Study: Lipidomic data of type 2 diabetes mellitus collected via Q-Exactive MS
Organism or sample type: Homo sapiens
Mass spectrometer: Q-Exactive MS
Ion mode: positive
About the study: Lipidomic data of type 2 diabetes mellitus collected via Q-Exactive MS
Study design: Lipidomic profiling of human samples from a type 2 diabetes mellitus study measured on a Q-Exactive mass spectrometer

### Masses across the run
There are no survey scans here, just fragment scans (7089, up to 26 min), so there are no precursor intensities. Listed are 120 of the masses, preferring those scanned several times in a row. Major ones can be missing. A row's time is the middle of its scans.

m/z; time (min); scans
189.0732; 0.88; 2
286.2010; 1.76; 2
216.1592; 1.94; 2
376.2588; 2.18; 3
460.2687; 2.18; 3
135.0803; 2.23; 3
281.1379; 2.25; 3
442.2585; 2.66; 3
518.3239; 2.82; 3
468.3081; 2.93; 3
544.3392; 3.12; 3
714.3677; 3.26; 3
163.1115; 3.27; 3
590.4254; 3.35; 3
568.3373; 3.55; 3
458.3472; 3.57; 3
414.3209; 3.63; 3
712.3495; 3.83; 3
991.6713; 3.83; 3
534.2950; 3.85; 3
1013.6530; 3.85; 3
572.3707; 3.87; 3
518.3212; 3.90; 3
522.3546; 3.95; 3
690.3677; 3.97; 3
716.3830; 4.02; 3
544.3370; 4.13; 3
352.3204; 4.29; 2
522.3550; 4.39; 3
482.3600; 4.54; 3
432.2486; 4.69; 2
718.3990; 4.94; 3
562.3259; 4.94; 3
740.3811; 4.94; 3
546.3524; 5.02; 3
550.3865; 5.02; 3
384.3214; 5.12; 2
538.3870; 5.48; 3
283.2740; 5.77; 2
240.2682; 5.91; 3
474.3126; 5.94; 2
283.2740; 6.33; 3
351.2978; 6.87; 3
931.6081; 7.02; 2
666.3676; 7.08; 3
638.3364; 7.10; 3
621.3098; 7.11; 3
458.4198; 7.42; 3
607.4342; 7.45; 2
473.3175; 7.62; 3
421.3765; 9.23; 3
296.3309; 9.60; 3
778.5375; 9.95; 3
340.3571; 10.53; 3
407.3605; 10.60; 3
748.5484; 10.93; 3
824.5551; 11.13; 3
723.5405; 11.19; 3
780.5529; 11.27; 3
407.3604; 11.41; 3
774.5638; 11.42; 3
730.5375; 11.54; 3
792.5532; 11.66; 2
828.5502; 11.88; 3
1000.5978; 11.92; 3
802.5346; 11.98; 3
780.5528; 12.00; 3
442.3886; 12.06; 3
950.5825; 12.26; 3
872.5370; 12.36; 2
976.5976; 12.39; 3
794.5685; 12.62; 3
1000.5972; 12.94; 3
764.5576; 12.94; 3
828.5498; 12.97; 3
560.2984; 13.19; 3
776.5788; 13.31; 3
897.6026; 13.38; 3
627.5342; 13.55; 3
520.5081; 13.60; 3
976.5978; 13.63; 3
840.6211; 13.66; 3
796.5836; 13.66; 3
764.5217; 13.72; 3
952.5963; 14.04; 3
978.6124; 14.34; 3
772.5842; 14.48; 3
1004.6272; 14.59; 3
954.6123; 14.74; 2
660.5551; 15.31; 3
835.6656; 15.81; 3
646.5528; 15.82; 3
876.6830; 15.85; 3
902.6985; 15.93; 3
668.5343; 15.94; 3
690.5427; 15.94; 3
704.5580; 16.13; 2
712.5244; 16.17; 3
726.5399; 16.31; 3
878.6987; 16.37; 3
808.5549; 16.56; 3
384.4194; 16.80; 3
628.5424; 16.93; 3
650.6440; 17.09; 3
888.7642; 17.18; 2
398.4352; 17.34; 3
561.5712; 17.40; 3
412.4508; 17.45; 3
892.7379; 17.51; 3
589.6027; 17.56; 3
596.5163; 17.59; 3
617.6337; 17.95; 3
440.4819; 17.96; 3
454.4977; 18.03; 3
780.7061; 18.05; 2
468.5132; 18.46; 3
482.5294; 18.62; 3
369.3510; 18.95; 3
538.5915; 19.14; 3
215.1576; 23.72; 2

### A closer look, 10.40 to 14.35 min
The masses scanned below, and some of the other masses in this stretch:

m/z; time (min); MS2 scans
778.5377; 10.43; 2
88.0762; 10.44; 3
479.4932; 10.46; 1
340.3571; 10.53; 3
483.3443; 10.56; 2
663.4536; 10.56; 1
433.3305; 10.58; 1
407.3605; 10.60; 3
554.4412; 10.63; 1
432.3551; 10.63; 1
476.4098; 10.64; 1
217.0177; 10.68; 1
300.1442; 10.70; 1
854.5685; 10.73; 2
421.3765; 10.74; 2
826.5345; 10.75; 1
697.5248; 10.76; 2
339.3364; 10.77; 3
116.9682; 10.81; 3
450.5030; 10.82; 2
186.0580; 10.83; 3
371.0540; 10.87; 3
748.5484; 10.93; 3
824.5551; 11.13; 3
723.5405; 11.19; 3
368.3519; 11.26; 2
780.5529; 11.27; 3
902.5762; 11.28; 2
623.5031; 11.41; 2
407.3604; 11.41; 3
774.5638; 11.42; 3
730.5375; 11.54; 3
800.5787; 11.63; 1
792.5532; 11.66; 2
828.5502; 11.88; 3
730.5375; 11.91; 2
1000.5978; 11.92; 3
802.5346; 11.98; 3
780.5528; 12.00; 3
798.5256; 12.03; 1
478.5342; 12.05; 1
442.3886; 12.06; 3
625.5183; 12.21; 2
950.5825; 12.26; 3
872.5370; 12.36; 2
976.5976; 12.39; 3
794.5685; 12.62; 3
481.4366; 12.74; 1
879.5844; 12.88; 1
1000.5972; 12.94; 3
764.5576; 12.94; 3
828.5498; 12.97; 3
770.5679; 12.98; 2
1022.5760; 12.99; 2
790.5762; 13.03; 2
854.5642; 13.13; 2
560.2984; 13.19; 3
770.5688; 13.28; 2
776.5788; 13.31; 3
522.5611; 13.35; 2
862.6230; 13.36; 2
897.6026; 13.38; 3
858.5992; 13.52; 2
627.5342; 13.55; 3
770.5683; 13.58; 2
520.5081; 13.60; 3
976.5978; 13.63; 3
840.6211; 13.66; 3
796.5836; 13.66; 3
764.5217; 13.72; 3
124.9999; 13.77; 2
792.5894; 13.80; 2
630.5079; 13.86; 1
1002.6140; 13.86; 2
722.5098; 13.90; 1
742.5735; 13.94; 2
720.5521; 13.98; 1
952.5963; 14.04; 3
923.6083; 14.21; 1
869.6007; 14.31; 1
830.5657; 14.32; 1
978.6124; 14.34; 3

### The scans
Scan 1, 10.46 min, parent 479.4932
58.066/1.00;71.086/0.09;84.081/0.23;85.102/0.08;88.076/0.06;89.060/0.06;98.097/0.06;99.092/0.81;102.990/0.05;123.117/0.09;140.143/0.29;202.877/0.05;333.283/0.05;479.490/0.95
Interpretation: Small ions: 140.143 C9H18N+, 123.117 C9H15+, 99.092 C5H11N2+, 89.060 C4H9O2+, 88.076 C4H10NO+, 85.102 C6H13+, 84.081 C5H10N+, 71.086 C5H11+. Formula: undetermined. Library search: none.

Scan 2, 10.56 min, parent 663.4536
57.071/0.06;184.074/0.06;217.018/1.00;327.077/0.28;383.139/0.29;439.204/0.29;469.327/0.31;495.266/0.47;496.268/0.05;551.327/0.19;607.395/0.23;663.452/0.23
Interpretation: Ion formula probably C42H64O4P+. The call may need more than this one scan.

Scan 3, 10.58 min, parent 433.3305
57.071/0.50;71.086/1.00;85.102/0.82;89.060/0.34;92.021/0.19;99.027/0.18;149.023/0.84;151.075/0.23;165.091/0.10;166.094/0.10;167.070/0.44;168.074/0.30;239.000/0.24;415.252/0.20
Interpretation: C27H45O4+; most likely C27H44O4 as [M+H]+. No structure assigned.
Peak assignments: 167.070 C9H11O3+ | 165.091 C10H13O2+ | 151.075 C9H11O2+ | 149.023 C8H5O3+ | 85.102 C6H13+ | 71.086 C5H11+ | 57.071 C4H9+

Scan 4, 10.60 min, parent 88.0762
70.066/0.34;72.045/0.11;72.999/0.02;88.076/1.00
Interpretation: C4H10NO+; most likely C4H9NO as [M+H]+. No structure assigned.
Peak assignments: 88.076 precursor | 72.045 C3H6NO+ (CH4 lost) | 70.066 C4H8N+ (H2O lost)

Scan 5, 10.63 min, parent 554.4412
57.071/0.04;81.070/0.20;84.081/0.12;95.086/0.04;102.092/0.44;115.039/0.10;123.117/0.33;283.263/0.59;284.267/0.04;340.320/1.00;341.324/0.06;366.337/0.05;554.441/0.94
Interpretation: Composition C32H60NO6+; not identified further.

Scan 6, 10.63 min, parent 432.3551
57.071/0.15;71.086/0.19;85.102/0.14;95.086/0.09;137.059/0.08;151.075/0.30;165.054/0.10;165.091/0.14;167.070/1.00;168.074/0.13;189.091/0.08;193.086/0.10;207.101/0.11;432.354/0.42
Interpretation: Small ions: 95.086 C7H11+, 85.102 C6H13+, 71.086 C5H11+. Formula: undetermined. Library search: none.

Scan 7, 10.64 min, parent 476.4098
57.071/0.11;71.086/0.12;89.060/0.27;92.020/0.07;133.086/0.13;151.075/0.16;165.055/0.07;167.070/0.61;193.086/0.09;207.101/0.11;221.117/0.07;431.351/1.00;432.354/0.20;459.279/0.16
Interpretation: Small ions: 133.086 C6H13O3+, 89.060 C4H9O2+, 71.086 C5H11+. Formula: undetermined. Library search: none.

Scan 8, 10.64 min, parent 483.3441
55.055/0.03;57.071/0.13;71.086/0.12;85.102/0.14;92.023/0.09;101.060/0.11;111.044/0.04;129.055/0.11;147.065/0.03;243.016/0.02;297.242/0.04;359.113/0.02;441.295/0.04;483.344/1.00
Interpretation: C29H48NaO4+; most likely C29H48O4 as [M+Na]+. No structure assigned. Likely class: Benzene and substituted derivatives. Another ion of the same compound would help confirm this.
Peak assignments: 483.344 precursor | 297.242 C18H33O3+ | 147.065 C6H11O4+ | 129.055 C6H9O3+ | 111.044 C6H7O2+ | 101.060 C5H9O2+ | 85.102 C6H13+ | 71.086 C5H11+ | 57.071 C4H9+ | 55.055 C4H7+

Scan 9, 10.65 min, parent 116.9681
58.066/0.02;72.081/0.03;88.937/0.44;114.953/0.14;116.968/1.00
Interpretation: Likely inorganic or metal-containing ion.

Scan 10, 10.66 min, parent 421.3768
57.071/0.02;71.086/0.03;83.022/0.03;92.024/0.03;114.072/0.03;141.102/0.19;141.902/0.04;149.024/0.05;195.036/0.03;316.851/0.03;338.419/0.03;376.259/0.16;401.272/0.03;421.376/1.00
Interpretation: Small ions: 141.102 C7H13N2O+, 71.086 C5H11+, 57.071 C4H9+. Formula: undetermined. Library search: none.

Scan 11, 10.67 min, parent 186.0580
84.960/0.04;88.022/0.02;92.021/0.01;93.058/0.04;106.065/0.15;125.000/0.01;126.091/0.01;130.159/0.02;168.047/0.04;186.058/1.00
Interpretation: Ion formula probably C8H12NO2S+.
Peak assignments: 186.058 precursor | 126.091 C7H12NO+ (COS lost) | 106.065 C7H8N+ (CH4O2S lost) | 93.058 C6H7N+• | 88.022 C3H6NS+ (C5H6O2 lost)

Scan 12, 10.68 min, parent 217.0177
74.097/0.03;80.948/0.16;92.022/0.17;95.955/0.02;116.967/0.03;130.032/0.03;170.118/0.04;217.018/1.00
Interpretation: Likely inorganic or metal-containing ion. This scan alone may not settle the call.

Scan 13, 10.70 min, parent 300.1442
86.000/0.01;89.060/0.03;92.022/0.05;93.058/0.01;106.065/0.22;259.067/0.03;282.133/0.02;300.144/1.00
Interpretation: Formula candidates: C14H22NO6+, score 0.78. If right, neutral C14H21NO6, [M+H]+. If C14H22NO6+: peaks explained: 106.065 C7H8N+, 89.060 C4H9O2+. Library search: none.

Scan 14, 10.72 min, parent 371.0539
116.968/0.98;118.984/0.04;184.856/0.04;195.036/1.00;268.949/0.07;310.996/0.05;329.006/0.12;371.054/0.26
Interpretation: Likely metal adduct ion.

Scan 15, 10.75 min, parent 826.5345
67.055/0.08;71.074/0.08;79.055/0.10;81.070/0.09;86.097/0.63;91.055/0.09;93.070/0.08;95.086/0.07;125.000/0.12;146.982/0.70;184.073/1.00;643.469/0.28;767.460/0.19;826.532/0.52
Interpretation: Small ions: 95.086 C7H11+, 93.070 C7H9+, 91.055 C7H7+, 86.097 C5H12N+, 81.070 C6H9+, 79.055 C6H7+, 67.055 C5H7+. Formula: undetermined. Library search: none.

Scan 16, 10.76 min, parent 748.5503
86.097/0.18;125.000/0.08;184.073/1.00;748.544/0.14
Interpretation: Likely the lipid PC 32:1;O (C40H78NO9P, [M+H]+).
Peak assignments: 748.544 precursor | 184.073 C5H15NO4P+ | 125.000 C2H6O4P+ | 86.097 C5H12N+

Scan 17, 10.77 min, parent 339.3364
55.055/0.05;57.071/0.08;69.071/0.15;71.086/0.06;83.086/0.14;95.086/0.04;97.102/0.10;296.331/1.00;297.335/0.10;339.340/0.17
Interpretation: Tentatively [(Z)-icos-11-enyl]urea, CCCCCCCCC=CCCCCCCCCCCNC(N)=O or a related isomer (C21H42N2O, [M+H]+).
Peak assignments: 339.340 precursor | 296.331 C20H42N+ (HNCO lost) | 97.102 C7H13+ | 95.086 C7H11+ | 83.086 C6H11+ | 71.086 C5H11+ | 69.071 C5H9+ | 57.071 C4H9+ | 55.055 C4H7+

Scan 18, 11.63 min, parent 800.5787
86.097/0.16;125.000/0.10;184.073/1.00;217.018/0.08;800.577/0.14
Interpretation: Ion formula probably C44H83NO9P+. Likely class: Glycerophospholipids.
Peak assignments: 800.577 precursor | 184.073 C5H15NO4P+ | 125.000 C2H6O4P+ | 86.097 C5H12N+

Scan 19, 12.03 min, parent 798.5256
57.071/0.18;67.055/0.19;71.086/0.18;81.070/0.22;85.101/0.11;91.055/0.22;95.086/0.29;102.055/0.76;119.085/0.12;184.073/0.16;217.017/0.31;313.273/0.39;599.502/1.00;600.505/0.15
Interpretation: Ion formula probably C41H78NNaO10P+. Another ion of the same compound would help confirm this.
Peak assignments: 599.502 C37H68NaO4+ | 119.085 C9H11+ | 102.055 C4H8NO2+ | 95.086 C7H11+ | 91.055 C7H7+ | 85.101 C6H13+ | 81.070 C6H9+ | 71.086 C5H11+ | 67.055 C5H7+ | 57.071 C4H9+

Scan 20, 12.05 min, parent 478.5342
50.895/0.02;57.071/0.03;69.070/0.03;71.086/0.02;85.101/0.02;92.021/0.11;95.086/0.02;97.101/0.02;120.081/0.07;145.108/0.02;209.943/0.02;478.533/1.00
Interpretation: Ion formula probably C33H68N+. This scan alone may not settle the call.

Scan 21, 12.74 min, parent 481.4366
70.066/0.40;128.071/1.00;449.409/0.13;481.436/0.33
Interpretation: Ion formula probably C29H57N2O3+. Another ion of the same compound would help confirm this.
Peak assignments: 481.436 precursor | 128.071 C6H10NO2+ | 70.066 C4H8N+

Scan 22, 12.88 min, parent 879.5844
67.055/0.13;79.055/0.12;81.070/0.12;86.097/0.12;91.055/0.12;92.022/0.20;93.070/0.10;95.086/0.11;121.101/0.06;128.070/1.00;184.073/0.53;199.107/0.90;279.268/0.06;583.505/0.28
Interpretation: Small ions: 128.070 C6H10NO2+, 95.086 C7H11+, 93.070 C7H9+, 91.055 C7H7+, 86.097 C5H12N+, 81.070 C6H9+, 79.055 C6H7+, 67.055 C5H7+. Formula: undetermined. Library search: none.

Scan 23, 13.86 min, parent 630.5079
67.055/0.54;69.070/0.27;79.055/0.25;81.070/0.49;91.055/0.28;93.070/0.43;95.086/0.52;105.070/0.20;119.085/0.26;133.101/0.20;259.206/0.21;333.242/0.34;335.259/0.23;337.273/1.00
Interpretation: [M+NH4]+ of DG 36:6, C39H64O5 (rule-based lipid annotation).
Peak assignments: 335.259 C21H35O3+ | 259.206 C18H27O+ | 133.101 C10H13+ | 119.085 C9H11+ | 105.070 C8H9+ | 95.086 C7H11+ | 93.070 C7H9+ | 91.055 C7H7+ | 81.070 C6H9+ | 79.055 C6H7+ | 69.070 C5H9+ | 67.055 C5H7+

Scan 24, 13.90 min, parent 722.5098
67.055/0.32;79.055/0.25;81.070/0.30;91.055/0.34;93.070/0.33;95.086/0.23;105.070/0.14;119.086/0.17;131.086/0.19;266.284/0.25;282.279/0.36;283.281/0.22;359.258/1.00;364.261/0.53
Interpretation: Composition C41H73NO7P+; not identified further. Likely class: Glycerophospholipids.
Peak assignments: 364.261 C18H39NO4P+ | 359.258 C23H35O3+ | 282.279 C18H36NO+ | 131.086 C10H11+ | 119.086 C9H11+ | 105.070 C8H9+ | 95.086 C7H11+ | 93.070 C7H9+ | 91.055 C7H7+ | 81.070 C6H9+ | 79.055 C6H7+ | 67.055 C5H7+

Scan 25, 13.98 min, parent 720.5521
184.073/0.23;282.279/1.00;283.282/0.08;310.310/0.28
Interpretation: Ion formula probably C39H79NO8P+.

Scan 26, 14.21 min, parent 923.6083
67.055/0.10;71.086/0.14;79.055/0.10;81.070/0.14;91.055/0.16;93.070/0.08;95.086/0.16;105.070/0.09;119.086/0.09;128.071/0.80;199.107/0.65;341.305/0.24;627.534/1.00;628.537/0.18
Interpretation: Small ions: 128.071 C6H10NO2+, 119.086 C9H11+, 105.070 C8H9+, 95.086 C7H11+, 93.070 C7H9+, 91.055 C7H7+, 81.070 C6H9+, 79.055 C6H7+, 71.086 C5H11+, 67.055 C5H7+. Formula: undetermined. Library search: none.

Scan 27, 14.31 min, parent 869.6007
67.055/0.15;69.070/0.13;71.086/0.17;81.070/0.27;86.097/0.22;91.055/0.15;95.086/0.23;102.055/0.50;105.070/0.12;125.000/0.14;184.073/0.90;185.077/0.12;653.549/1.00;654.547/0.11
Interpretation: Tentatively the lipid PS 41:5 (C47H82NO10P, [M+NH4]+).
Peak assignments: 654.547 C42H72NO4+ | 184.073 C5H15NO4P+ | 125.000 C2H6O4P+ | 105.070 C8H9+ | 102.055 C4H8NO2+ | 95.086 C7H11+ | 91.055 C7H7+ | 86.097 C5H12N+ | 81.070 C6H9+ | 71.086 C5H11+ | 69.070 C5H9+ | 67.055 C5H7+

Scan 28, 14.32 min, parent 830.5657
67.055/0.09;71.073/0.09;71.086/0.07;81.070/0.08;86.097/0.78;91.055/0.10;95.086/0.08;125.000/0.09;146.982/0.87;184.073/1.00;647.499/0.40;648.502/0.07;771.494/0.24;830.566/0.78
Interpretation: Composition C46H82NNaO8P+; not identified further. Likely class: Glycerophospholipids.
Peak assignments: 830.566 precursor | 771.494 C43H73NaO8P+ (C3H9N lost) | 647.499 C34H73NaO7P+ | 146.982 C2H5NaO4P+ | 95.086 C7H11+ | 91.055 C7H7+ | 86.097 C5H12N+ | 81.070 C6H9+ | 71.086 C5H11+ | 67.055 C5H7+

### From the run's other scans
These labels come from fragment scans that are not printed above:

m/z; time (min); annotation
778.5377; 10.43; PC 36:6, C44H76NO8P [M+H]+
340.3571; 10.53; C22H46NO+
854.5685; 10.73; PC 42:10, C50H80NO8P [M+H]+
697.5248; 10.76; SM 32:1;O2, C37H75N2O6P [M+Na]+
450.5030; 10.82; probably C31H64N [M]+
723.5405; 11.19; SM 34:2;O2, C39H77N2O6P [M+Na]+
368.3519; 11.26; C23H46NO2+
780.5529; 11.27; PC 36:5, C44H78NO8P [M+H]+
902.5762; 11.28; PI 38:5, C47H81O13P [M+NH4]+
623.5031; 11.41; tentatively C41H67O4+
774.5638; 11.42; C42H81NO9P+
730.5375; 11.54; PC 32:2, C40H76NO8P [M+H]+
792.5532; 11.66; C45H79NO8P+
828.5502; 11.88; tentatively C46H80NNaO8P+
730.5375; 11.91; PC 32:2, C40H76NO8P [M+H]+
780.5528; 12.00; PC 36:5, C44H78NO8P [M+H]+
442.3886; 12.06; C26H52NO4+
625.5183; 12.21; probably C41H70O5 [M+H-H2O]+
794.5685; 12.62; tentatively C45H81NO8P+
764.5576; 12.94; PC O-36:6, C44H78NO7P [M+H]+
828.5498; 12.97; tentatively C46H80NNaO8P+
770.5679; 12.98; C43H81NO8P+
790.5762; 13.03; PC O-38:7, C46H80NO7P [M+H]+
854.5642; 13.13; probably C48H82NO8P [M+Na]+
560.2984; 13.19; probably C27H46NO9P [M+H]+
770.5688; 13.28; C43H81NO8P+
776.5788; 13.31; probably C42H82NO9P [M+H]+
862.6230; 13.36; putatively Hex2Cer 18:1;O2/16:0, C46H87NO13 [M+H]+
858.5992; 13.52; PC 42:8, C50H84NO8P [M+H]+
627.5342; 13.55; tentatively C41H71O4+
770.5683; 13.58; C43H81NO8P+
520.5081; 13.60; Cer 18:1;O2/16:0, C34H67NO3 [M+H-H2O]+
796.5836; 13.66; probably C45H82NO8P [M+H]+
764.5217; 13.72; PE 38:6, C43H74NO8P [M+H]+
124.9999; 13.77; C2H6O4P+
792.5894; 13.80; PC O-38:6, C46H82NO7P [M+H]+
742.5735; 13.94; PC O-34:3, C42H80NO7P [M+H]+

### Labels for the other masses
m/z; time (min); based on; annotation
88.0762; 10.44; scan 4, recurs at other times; probably C4H9NO [M+H]+ (perhaps background, or a peak's tail)
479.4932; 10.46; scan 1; unassigned
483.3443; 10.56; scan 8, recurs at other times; probably C29H48O4 [M+Na]+ (perhaps background, or a peak's tail)
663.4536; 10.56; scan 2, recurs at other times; tentatively C42H64O4P+ (perhaps background, or a peak's tail)
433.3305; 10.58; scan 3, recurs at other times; probably C27H44O4 [M+H]+ (perhaps background, or a peak's tail)
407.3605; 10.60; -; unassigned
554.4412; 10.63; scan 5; probably C32H60NO6+
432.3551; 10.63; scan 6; unassigned
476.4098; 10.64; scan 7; unassigned
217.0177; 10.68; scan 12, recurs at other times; probably an inorganic or metal-containing ion (perhaps background, or a peak's tail)
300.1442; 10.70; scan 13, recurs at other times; unassigned (perhaps background, or a peak's tail)
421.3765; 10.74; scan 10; unassigned
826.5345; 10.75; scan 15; unassigned
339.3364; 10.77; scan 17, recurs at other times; tentatively [(Z)-icos-11-enyl]urea or an isomer, C21H42N2O [M+H]+ (perhaps background, or a peak's tail)
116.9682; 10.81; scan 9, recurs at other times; probably an inorganic or metal-containing ion (perhaps background, or a peak's tail)
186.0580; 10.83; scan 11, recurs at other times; tentatively C8H12NO2S+ (perhaps background, or a peak's tail)
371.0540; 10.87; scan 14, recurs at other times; probably a metal adduct ion (perhaps background, or a peak's tail)
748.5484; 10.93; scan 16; likely PC 32:1;O, C40H78NO9P [M+H]+
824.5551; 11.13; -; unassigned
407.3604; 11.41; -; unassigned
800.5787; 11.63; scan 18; tentatively C44H83NO9P+
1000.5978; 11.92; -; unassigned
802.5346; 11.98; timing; probably [M+Na]+ of the molecule that gives 780.5528 (PC 36:5)
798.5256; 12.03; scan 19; tentatively C41H78NNaO10P+
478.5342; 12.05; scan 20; tentatively C33H68N+
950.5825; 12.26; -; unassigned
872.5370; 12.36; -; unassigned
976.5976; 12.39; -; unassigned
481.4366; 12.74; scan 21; tentatively C29H57N2O3+
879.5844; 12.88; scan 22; unassigned
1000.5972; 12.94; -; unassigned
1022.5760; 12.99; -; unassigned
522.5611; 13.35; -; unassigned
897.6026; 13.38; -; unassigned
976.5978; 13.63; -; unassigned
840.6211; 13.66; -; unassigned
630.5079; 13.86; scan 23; DG 36:6, C39H64O5 [M+NH4]+
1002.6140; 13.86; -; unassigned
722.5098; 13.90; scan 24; C41H73NO7P+
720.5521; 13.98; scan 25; tentatively C39H79NO8P+
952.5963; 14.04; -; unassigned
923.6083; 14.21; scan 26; unassigned
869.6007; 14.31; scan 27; tentatively PS 41:5, C47H82NO10P [M+NH4]+
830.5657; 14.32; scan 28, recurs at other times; C46H82NNaO8P+ (perhaps background, or a peak's tail)
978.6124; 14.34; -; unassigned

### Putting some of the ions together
- At 12.00 min, 2 masses probably come from one molecule, PC 36:5 (C44H78NO8P): 780.5528 [M+H]+ and 802.5346 [M+Na]+.